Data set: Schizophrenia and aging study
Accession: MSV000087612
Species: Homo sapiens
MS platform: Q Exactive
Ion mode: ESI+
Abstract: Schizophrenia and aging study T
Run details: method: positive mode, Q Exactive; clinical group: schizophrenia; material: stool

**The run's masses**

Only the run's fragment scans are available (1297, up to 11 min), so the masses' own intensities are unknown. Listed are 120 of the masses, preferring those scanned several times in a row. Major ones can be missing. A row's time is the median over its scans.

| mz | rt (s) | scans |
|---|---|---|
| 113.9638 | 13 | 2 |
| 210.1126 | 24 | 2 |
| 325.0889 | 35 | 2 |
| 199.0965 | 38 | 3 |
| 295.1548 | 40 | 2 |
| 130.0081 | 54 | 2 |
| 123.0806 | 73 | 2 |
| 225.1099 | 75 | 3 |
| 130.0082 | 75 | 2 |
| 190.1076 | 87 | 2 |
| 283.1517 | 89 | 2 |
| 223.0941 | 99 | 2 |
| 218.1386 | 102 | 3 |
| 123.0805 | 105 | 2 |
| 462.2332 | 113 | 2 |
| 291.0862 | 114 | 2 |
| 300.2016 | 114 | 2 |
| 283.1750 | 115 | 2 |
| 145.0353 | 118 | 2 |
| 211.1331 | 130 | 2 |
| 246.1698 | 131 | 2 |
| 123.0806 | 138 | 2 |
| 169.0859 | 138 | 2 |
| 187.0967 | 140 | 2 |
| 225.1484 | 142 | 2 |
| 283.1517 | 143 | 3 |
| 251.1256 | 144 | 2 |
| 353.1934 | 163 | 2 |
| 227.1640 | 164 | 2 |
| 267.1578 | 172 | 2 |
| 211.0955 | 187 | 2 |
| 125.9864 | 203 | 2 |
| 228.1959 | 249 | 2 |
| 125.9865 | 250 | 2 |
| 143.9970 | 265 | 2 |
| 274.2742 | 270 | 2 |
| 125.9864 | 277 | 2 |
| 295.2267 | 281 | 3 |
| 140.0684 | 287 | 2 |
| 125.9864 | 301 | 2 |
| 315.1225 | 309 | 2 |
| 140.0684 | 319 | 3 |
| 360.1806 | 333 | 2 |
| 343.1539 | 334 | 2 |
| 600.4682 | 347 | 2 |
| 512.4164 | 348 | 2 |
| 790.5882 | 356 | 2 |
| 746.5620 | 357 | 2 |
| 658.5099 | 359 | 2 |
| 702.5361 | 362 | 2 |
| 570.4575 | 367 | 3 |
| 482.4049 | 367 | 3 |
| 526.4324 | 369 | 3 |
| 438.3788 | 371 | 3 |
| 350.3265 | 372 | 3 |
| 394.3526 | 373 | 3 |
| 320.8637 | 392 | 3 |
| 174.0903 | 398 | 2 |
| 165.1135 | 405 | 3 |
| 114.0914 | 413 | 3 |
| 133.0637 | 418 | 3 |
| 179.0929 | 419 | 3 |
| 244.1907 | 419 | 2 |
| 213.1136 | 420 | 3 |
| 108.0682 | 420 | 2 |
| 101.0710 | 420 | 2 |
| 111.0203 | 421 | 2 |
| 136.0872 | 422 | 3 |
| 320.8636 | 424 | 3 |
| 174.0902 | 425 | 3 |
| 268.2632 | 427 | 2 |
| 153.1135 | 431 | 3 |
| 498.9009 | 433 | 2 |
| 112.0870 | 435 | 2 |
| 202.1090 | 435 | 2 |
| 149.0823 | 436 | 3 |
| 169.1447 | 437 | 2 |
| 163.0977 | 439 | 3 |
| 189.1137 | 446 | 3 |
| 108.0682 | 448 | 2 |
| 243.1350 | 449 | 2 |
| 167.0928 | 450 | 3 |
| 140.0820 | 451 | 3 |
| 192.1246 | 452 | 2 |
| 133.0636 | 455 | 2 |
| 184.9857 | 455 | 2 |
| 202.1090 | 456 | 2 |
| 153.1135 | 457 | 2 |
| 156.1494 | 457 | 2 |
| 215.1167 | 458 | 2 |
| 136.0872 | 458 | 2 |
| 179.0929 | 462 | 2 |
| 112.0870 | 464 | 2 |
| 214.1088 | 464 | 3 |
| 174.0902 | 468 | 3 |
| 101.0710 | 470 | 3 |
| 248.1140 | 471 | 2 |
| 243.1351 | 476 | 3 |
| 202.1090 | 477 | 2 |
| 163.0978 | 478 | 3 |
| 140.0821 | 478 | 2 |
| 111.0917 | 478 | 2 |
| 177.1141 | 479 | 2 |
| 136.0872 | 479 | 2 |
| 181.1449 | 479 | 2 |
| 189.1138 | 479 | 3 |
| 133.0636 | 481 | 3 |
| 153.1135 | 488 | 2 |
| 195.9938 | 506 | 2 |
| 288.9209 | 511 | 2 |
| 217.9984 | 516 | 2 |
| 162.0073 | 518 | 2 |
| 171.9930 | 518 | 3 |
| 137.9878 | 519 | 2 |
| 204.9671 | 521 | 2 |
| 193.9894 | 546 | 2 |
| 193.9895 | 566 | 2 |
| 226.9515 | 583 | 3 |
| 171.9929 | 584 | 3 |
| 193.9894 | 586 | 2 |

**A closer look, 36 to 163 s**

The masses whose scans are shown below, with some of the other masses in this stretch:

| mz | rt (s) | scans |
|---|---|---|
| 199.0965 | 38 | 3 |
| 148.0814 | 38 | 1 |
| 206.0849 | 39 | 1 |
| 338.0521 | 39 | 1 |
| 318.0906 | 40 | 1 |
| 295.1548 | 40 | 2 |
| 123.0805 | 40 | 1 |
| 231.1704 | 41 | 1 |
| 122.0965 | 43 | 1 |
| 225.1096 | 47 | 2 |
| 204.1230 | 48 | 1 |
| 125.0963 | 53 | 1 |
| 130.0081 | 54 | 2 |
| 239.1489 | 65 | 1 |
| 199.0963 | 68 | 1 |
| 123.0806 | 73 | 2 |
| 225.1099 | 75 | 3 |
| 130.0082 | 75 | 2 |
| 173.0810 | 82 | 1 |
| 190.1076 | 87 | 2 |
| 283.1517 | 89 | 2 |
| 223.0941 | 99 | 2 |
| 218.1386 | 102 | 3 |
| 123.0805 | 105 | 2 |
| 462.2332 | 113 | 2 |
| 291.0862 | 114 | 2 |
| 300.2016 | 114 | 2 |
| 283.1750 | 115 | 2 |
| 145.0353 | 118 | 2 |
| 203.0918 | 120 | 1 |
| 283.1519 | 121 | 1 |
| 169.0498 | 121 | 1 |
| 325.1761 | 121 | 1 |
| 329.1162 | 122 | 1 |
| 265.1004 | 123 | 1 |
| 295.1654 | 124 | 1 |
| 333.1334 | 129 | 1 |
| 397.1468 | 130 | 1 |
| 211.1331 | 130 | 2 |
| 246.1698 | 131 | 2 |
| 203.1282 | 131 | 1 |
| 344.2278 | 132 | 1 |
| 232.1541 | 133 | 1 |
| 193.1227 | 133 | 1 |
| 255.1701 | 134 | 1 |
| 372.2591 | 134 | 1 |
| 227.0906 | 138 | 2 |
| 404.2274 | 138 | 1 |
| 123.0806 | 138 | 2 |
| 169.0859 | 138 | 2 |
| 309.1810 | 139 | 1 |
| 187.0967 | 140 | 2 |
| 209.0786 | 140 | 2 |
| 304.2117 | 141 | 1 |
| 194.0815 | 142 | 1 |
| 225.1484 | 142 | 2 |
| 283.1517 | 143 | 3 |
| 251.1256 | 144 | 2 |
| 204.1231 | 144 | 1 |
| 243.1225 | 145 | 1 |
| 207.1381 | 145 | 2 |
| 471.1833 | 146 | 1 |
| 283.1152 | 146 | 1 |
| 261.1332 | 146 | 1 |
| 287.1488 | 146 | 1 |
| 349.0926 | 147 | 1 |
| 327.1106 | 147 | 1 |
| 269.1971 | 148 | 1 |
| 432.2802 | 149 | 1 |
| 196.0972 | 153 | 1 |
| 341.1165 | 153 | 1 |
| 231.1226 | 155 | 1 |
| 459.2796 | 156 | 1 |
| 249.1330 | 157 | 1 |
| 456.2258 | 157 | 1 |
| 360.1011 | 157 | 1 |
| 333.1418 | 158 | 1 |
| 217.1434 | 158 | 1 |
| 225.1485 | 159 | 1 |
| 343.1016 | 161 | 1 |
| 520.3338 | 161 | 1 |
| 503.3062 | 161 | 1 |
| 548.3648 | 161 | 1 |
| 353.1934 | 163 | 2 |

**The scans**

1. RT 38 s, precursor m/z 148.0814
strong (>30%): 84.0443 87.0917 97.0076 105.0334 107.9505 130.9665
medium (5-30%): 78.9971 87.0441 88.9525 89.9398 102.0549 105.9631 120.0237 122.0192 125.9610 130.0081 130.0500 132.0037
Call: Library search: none. No formula scored well.

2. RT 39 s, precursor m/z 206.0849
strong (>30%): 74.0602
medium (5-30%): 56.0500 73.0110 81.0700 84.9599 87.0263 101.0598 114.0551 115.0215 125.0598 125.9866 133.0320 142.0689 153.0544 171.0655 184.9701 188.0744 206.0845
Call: Peaks explained: 188.0744 C8H14NO2S+, 142.0689 C7H12NS+, 101.0598 C5H9O2+, 87.0263 C4H7S+, 74.0602 C3H8NO+, 56.0500 C3H6N+. Ion C8H16NO3S+, likely [M+H]+ of C8H15NO3S; structure open. Estimated probability 0.91. Class: Carboxylic acids and derivatives.
Possible structures for C8H15NO3S [M+H]+ (probability):
- CC(O)C1NC(C(=O)O)C(C)(C)S1 (in silico): 0.12
- CC1(CO)NC(C(=O)O)C(C)(C)S1 (in silico): 0.04
- something else: 0.84

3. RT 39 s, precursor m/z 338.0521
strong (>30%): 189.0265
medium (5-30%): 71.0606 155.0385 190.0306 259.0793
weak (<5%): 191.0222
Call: Assigned ions: 259.0793 C8H15N6S2+, 189.0265 C5H9N4S2+, 155.0385 C5H7N4S+, 71.0606 C3H7N2+. C8H15N7O2S3, seen as [M+H]+; assigned to famotidine, NC(N)=Nc1nc(CSCCC(N)=NS(N)(=O)=O)cs1. Estimated probability 0.95. Class: Azoles.
Possible structures for C8H15N7O2S3 [M+H]+ (probability):
- famotidine, NC(N)=Nc1nc(CSCCC(N)=NS(N)(=O)=O)cs1: 0.95
- something else: 0.05

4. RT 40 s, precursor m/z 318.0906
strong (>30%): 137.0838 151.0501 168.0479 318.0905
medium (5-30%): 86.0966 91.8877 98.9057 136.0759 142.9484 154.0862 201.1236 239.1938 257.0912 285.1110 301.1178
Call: Ion C15H16N3O3S+, likely [M+H]+ of C15H15N3O3S; structure open. A better scan would help confirm this. Estimated probability 0.77.

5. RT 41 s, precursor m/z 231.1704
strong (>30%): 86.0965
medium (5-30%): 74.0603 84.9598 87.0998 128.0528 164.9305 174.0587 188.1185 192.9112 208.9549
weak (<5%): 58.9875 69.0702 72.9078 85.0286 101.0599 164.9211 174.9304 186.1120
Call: Peaks explained: 186.1120 C9H16NO3+, 86.0965 C5H12N+, 74.0603 C3H8NO+. Ion C11H23N2O3+, likely [M+H]+ of C11H22N2O3; structure open. Estimated probability 0.91. Class: Carboxylic acids and derivatives.

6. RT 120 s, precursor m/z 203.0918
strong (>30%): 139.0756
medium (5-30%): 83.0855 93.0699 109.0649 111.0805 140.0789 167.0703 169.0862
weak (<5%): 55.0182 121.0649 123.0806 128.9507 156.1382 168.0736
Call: Peaks explained: 167.0703 C9H11O3+, 139.0756 C8H11O2+. Ion C9H15O5+, likely [M+H]+ of C9H14O5; structure open. Estimated probability 0.89.

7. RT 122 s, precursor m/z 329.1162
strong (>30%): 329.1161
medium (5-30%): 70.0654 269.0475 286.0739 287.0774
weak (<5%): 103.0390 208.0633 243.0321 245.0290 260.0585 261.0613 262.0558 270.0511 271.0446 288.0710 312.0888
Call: Fragment formulas: 286.0739 C15H13ClN3O+, 269.0475 C15H10ClN2O+, 260.0585 C13H11ClN3O+, 243.0321 C13H8ClN2O+, 208.0633 C10H11ClN3+, 70.0654 C4H8N+. Ion C17H18ClN4O+, likely [M+H]+ of C17H17ClN4O; structure open. Estimated probability 0.96. Class: Benzodiazepines.

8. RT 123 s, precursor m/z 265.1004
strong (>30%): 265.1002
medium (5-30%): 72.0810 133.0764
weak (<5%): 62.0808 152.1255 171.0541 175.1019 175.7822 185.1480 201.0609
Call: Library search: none. Tentative formulas, best first: C13H17N2O2S+ 0.53. If right, neutral C13H16N2O2S, [M+H]+. If C13H17N2O2S+: assigned product ions: 133.0764 C8H9N2+, 72.0810 C4H10N+.

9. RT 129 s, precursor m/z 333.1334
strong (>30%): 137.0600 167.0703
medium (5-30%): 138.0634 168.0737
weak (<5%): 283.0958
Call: Assigned ions: 283.0958 C17H15O4+, 167.0703 C9H11O3+, 137.0600 C8H9O2+. Composition C18H21O6+; not identified further. Estimated probability 1.00.

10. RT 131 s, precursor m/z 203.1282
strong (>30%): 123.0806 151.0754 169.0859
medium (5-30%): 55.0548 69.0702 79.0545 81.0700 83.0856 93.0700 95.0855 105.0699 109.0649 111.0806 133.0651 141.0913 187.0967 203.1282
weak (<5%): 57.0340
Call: Composition C10H19O4+; not identified further. Estimated probability 0.98.

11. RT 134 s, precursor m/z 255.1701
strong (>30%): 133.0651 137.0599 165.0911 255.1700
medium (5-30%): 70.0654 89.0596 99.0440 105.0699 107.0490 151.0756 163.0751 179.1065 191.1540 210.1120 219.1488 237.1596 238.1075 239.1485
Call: Fragments: 137.0599 C8H9O2+, 133.0651 C9H9O+. Tentative composition C13H23N2O3+. Estimated probability 0.59.

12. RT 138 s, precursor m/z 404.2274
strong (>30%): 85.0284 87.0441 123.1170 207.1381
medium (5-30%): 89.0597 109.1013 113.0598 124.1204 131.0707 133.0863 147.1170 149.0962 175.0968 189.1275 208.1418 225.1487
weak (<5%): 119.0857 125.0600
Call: Assigned product ions: 207.1381 C13H19O2+, 123.1170 C9H15+, 87.0441 C4H7O2+. Ion C19H34NO8+, likely [M+NH4]+ of C19H30O8; structure open. Estimated probability 0.96. Class: Prenol lipids.
Possible structures for C19H30O8 [M+NH4]+ (probability):
- CC(=O)C=C(O)C1=C(C)CC(OC2OC(CO)C(O)C(O)C2O)CC1(C)C: 0.23
- CC(=O)C=CC12OC1(C)CC(OC1OC(CO)C(O)C(O)C1O)CC2(C)C: 0.08
- Sonchuionoside C, CC(=O)C=CC1=C(C)C(O)C(OC2OC(CO)C(O)C(O)C2O)CC1(C)C: 0.06
- Citroside A, CC(=O)C=C=C1C(C)(C)CC(O)CC1(C)OC1OC(CO)C(O)C(O)C1O: 0.04
- something else: 0.59

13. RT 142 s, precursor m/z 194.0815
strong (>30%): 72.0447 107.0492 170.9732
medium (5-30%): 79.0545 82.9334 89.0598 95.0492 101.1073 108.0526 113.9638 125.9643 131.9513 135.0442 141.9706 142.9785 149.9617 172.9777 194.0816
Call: Tentative composition C10H12NO3+. A better scan would help confirm this. Estimated probability 0.82.

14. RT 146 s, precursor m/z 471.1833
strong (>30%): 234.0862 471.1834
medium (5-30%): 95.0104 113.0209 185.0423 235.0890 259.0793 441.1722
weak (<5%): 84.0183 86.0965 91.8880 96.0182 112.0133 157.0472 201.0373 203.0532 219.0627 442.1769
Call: Peaks explained: 259.0793 C9H16NaO7+, 185.0423 C6H10NaO5+, 113.0209 C3H6NaO3+. Ion C20H32NaO11+, likely [M+Na]+ of C20H32O11; structure open. Estimated probability 0.98. Class: Benzene and substituted derivatives.
Possible structures for C20H32O11 [M+Na]+ (probability):
- COc1cc(CCCO)cc(OC)c1OC(CO)COC1OC(CO)C(O)C(O)C1O (in silico): 0.19
- COc1cc(OC(CO)COC2OC(CO)C(O)C(O)C2O)c(OC)cc1CCCO: 0.13
- something else: 0.68

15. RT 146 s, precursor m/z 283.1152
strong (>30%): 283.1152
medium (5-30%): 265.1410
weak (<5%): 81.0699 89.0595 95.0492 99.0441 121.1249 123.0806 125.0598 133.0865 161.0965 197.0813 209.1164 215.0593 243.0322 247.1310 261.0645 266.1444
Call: Tentative composition C12H20NaO6+. Another ion of the same compound would help confirm this.

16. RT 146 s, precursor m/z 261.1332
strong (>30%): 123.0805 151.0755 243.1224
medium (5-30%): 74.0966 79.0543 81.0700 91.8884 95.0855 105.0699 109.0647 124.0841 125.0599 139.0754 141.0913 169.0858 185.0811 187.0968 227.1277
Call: Assigned ions: 151.0755 C9H11O2+, 123.0805 C8H11O+. Ion C12H21O6+, likely [M+H]+ of C12H20O6; structure open. Estimated probability 0.79.

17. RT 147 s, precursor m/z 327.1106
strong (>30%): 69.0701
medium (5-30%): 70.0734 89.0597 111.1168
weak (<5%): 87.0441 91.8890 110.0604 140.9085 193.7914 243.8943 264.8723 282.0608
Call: Ion C12H23O8S+, likely [M+H]+ of C12H22O8S; structure open. Another ion of the same compound would help confirm this. Estimated probability 0.79.

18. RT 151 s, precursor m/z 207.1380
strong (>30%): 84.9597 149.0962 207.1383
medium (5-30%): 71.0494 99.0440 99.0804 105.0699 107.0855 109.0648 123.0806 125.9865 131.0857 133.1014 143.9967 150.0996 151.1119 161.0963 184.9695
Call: Assigned ions: 149.0962 C10H13O+, 107.0855 C8H11+, 99.0804 C6H11O+. Composition C13H19O2+; not identified further. Estimated probability 1.00.

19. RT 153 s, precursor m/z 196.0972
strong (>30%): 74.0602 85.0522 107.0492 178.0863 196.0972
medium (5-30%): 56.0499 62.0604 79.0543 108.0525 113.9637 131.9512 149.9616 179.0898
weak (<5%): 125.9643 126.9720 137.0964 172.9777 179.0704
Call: Peaks explained: 178.0863 C10H12NO2+, 107.0492 C7H7O+, 79.0543 C6H7+, 74.0602 C3H8NO+, 62.0604 C2H8NO+, 56.0499 C3H6N+. Composition C10H14NO3+; not identified further. Estimated probability 0.99.
Possible structures for C10H13NO3 [M+H]+ (probability):
- N-(2-hydroxyethyl)-2-phenoxyacetamide, O=C(COc1ccccc1)NCCO: 0.20
- something else: 0.80

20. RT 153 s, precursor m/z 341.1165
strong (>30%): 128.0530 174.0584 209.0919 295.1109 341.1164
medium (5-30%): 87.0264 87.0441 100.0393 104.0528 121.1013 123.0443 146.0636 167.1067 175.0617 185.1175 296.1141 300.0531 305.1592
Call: Fragment formulas: 295.1109 C14H19N2O3S+, 209.0919 C10H13N2O3+, 174.0584 C7H12NO2S+, 128.0530 C6H10NS+, 100.0393 C4H6NO2+, 87.0441 C4H7O2+. Ion C15H21N2O5S+, likely [M+H]+ of C15H20N2O5S; structure open. Estimated probability 0.98. Class: Carboxylic acids and derivatives.
Possible structures for C15H20N2O5S [M+H]+ (probability):
- CC1(C)SC(CNC(=O)COc2ccccc2O)NC1C(=O)O (in silico): 0.09
- CC1(C)SC(CNC(=O)COc2cccc(O)c2)NC1C(=O)O (in silico): 0.08
- something else: 0.83

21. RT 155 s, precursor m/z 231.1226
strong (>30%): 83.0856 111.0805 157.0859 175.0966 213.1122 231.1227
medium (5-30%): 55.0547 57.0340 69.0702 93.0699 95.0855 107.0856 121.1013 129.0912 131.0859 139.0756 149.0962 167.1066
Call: Fragments: 175.0966 C8H15O4+, 83.0856 C6H11+. Level 3: related to the [M+H]+ ion of Suberyl glycine, O=C(O)CCCCCCC(=O)NCC(=O)O, with +CH -N (-0.9952 Da). That gives C11H18O5 ([M+H]+). The scaffold is a hypothesis.

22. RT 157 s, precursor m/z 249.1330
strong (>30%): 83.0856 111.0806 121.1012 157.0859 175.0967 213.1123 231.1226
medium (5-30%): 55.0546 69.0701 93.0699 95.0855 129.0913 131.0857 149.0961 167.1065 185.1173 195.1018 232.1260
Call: Fragments: 213.1123 C11H17O4+, 175.0967 C8H15O4+, 83.0856 C6H11+. Tentatively the lipid MG 8:1;O2 (C11H20O6, [M+H]+). Estimated probability 0.56.

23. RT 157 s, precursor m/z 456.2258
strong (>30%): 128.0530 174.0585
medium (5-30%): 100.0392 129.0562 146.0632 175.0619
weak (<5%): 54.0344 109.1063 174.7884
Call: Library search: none. Tentative formulas, best first: C19H38NO9S+ 0.17. Fragments with one fitting formula: 100.0392 C4H6NO2+.

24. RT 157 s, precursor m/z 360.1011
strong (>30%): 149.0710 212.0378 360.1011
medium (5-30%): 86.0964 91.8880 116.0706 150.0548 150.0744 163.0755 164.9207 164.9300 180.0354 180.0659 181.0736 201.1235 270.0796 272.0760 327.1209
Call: Likely Omeprazole sulfide 5-carboxylic acid, COc1ccc2nc(SCc3ncc(C(=O)O)c(OC)c3C)[nH]c2c1 (C17H17N3O4S, [M+H]+). Estimated probability 0.86. Class: Benzimidazoles.
Possible structures for C17H17N3O4S [M+H]+ (probability):
- Omeprazole sulfide 5-carboxylic acid, COc1ccc2nc(SCc3ncc(C(=O)O)c(OC)c3C)[nH]c2c1: 0.86
- something else: 0.14

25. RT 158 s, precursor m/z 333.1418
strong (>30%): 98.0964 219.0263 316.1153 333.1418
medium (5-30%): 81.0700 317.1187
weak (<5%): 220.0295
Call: Assigned product ions: 316.1153 C15H17F3NO3+, 219.0263 C9H6F3O3+, 98.0964 C6H12N+, 81.0700 C6H9+. Tentatively Flecainide meta-O-dealkylated, O=C(NCC1CCCCN1)c1cc(O)ccc1OCC(F)(F)F (C15H19F3N2O3, [M+H]+). Estimated probability 0.68. Class: Benzene and substituted derivatives.
Possible structures for C15H19F3N2O3 [M+H]+ (probability):
- Flecainide meta-O-dealkylated, O=C(NCC1CCCCN1)c1cc(O)ccc1OCC(F)(F)F: 0.68
- something else: 0.32

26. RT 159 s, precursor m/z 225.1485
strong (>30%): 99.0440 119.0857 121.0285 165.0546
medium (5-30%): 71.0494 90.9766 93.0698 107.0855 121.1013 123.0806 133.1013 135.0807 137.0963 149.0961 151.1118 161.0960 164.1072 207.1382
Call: Fragments: 207.1382 C13H19O2+, 149.0961 C10H13O+, 123.0806 C8H11O+, 121.0285 C7H5O2+, 119.0857 C9H11+, 99.0440 C5H7O2+. Composition C13H21O3+; not identified further. Estimated probability 1.00.

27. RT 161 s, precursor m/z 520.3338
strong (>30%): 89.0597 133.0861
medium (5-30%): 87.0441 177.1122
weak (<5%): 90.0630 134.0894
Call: Peaks explained: 133.0861 C6H13O3+, 89.0597 C4H9O2+. C22H46O12, seen as [M+NH4]+. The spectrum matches undecaethylene glycol, OCCOCCOCCOCCOCCOCCOCCOCCOCCOCCOCCO (MSI level 2). (Organic oxygen compounds / Organooxygen compounds)

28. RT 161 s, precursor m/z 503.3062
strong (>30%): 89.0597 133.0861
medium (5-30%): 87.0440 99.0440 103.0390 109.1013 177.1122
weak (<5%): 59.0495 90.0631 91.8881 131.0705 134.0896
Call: Comes out with scan 27, and the two masses fit one molecule, C22H46O12, as [M+NH4]+ there and [M+H]+ here. Assigned product ions: 133.0861 C6H13O3+, 89.0597 C4H9O2+, 87.0440 C4H7O2+. [M+H]+ of C22H46O12. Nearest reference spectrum undecaethylene glycol, OCCOCCOCCOCCOCCOCCOCCOCCOCCOCCOCCO; the fit is partial, so an isomer is as likely. Compound class: Organooxygen compounds.

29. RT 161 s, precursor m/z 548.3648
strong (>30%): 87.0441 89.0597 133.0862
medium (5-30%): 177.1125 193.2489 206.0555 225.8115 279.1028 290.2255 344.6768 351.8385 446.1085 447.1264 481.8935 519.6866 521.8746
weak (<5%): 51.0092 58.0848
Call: Fragment formulas: 89.0597 C4H9O2+, 87.0441 C4H7O2+. Ion C24H54NO12+, likely [M+NH4]+ of C24H50O12; structure open. Estimated probability 0.89. Class: Organooxygen compounds.
Possible structures for C24H50O12 [M+NH4]+ (probability):
- OCCOCCOCCOCCOCCOCCCCOCCOCCOCCOCCOCCO (in silico): 0.09
- CCC(COCCOCCOCCO)(COCCOCCOCCO)COCCOCCOCCO: 0.07
- CCOCCOCCOCCOCCOCCOCCOCCOCCOCCOCCOCCO (in silico): 0.03
- something else: 0.81

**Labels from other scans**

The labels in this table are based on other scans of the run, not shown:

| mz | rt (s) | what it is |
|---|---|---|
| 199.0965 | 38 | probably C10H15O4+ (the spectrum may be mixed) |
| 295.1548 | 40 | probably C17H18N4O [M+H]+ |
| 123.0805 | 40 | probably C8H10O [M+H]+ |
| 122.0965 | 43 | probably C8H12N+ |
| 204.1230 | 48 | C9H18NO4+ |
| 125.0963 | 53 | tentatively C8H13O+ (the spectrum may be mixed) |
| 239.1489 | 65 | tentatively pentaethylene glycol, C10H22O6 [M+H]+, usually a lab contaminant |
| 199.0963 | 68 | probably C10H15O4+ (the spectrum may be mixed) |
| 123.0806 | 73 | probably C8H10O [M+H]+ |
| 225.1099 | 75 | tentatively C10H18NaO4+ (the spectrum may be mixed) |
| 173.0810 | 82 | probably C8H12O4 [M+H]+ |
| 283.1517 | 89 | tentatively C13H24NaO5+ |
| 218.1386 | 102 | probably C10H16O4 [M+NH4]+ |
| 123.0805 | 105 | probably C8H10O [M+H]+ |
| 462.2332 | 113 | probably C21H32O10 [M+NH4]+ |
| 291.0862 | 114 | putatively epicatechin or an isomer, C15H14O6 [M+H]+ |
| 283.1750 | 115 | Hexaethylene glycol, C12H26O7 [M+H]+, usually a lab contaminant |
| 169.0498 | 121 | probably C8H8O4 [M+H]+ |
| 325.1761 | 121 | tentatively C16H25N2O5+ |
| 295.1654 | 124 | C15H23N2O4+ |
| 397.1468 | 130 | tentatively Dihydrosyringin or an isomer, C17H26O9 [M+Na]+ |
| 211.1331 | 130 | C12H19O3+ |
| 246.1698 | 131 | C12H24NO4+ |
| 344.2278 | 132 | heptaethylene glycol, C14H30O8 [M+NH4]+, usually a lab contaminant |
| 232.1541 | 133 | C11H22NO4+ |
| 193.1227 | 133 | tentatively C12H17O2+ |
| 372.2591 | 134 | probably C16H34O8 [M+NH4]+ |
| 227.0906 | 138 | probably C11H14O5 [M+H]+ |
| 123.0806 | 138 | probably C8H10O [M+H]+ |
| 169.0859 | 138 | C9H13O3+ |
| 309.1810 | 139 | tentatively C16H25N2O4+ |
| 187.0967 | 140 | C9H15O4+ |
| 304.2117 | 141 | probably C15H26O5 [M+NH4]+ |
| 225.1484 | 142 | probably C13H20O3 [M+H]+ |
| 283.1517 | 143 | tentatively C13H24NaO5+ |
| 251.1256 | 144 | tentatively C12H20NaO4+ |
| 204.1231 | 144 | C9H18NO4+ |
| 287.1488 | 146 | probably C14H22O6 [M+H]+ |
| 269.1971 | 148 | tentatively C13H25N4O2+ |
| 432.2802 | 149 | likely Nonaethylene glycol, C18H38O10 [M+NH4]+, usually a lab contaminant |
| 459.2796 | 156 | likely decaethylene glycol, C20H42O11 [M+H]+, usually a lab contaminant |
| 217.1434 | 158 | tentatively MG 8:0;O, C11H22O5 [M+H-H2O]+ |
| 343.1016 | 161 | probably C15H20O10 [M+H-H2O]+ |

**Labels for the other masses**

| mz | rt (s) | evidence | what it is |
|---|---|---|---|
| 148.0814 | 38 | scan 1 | unlabelled |
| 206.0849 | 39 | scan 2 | probably C8H15NO3S [M+H]+ |
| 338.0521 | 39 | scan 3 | famotidine, C8H15N7O2S3 [M+H]+ |
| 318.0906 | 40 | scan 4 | probably C15H15N3O3S [M+H]+ |
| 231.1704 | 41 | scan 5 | probably C11H22N2O3 [M+H]+ |
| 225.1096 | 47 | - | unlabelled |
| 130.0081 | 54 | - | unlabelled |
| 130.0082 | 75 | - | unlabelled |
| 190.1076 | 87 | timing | probably [M+NH4]+ of the molecule that gives 173.0810 (C8H12O4) |
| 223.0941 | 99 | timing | probably [M+Na]+ of the molecule that gives 218.1386 (C10H16O4) |
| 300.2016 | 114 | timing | probably [M+NH4]+ of the molecule that gives 283.1750 (Hexaethylene glycol), usually a lab contaminant |
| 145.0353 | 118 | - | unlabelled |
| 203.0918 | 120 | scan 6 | probably C9H14O5 [M+H]+ |
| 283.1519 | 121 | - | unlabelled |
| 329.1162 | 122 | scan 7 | probably C17H17ClN4O [M+H]+ |
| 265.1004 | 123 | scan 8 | unlabelled |
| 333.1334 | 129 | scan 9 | C18H21O6+ |
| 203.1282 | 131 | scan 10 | C10H19O4+ |
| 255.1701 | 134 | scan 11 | tentatively C13H23N2O3+ |
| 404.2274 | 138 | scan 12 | probably C19H30O8 [M+NH4]+ |
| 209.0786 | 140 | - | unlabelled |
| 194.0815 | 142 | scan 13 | tentatively C10H12NO3+ |
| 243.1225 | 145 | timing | probably [M+H-H2O]+ of the molecule that gives 261.1332 (C12H20O6) |
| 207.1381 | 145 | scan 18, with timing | probably [M+H-H2O]+ of the molecule that gives 225.1484 (C13H20O3) |
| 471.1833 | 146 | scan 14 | probably C20H32O11 [M+Na]+ |
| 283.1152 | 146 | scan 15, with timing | probably [M+Na]+ of the molecule that gives 261.1332 (C12H20O6) |
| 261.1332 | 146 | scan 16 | probably C12H20O6 [M+H]+ |
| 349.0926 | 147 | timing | probably [M+Na]+ of the molecule that gives 327.1106 (C12H22O8S) |
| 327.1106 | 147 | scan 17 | probably C12H22O8S [M+H]+ |
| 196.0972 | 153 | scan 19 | C10H14NO3+ |
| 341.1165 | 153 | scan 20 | probably C15H20N2O5S [M+H]+ |
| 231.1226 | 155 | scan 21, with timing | probably [M+H-H2O]+ of the molecule that gives 249.1330 (tentatively MG 8:1;O2) |
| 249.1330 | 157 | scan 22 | tentatively MG 8:1;O2, C11H20O6 [M+H]+ |
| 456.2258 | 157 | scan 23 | unlabelled |
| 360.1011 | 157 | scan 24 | likely Omeprazole sulfide 5-carboxylic acid, C17H17N3O4S [M+H]+ |
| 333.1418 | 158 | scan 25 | tentatively Flecainide meta-O-dealkylated, C15H19F3N2O3 [M+H]+ |
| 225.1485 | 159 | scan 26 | C13H21O3+ |
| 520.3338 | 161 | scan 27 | putatively undecaethylene glycol, C22H46O12 [M+NH4]+, usually a lab contaminant |
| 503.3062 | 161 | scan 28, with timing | probably [M+H]+ of the molecule that gives 520.3338 (putatively undecaethylene glycol), usually a lab contaminant |
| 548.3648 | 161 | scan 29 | probably C24H50O12 [M+NH4]+ |
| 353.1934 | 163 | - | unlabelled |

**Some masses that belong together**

- At 82 s, 2 masses probably come from one molecule, C8H12O4: 173.0810 [M+H]+ and 190.1076 [M+NH4]+.
- At 102 s, 2 masses probably come from one molecule, C10H16O4: 218.1386 [M+NH4]+ and 223.0941 [M+Na]+.
- At 115 s, 2 masses probably come from one molecule, Hexaethylene glycol (C12H26O7), usually a lab contaminant: 283.1750 [M+H]+ and 300.2016 [M+NH4]+.
- At 142 s, 2 masses probably come from one molecule, C13H20O3: 225.1484 [M+H]+ and 207.1381 [M+H-H2O]+.
- At 146 s, 3 masses probably come from one molecule, C12H20O6: 261.1332 [M+H]+, 283.1152 [M+Na]+ and 243.1225 [M+H-H2O]+.
- At 147 s, 2 masses probably come from one molecule, C12H22O8S: 327.1106 [M+H]+ and 349.0926 [M+Na]+.
- At 157 s, 2 masses probably come from one molecule, tentatively MG 8:1;O2 (C11H20O6): 249.1330 [M+H]+ and 231.1226 [M+H-H2O]+.
- At 161 s, 2 masses probably come from one molecule, putatively undecaethylene glycol (C22H46O12), usually a lab contaminant: 520.3338 [M+NH4]+ and 503.3062 [M+H]+.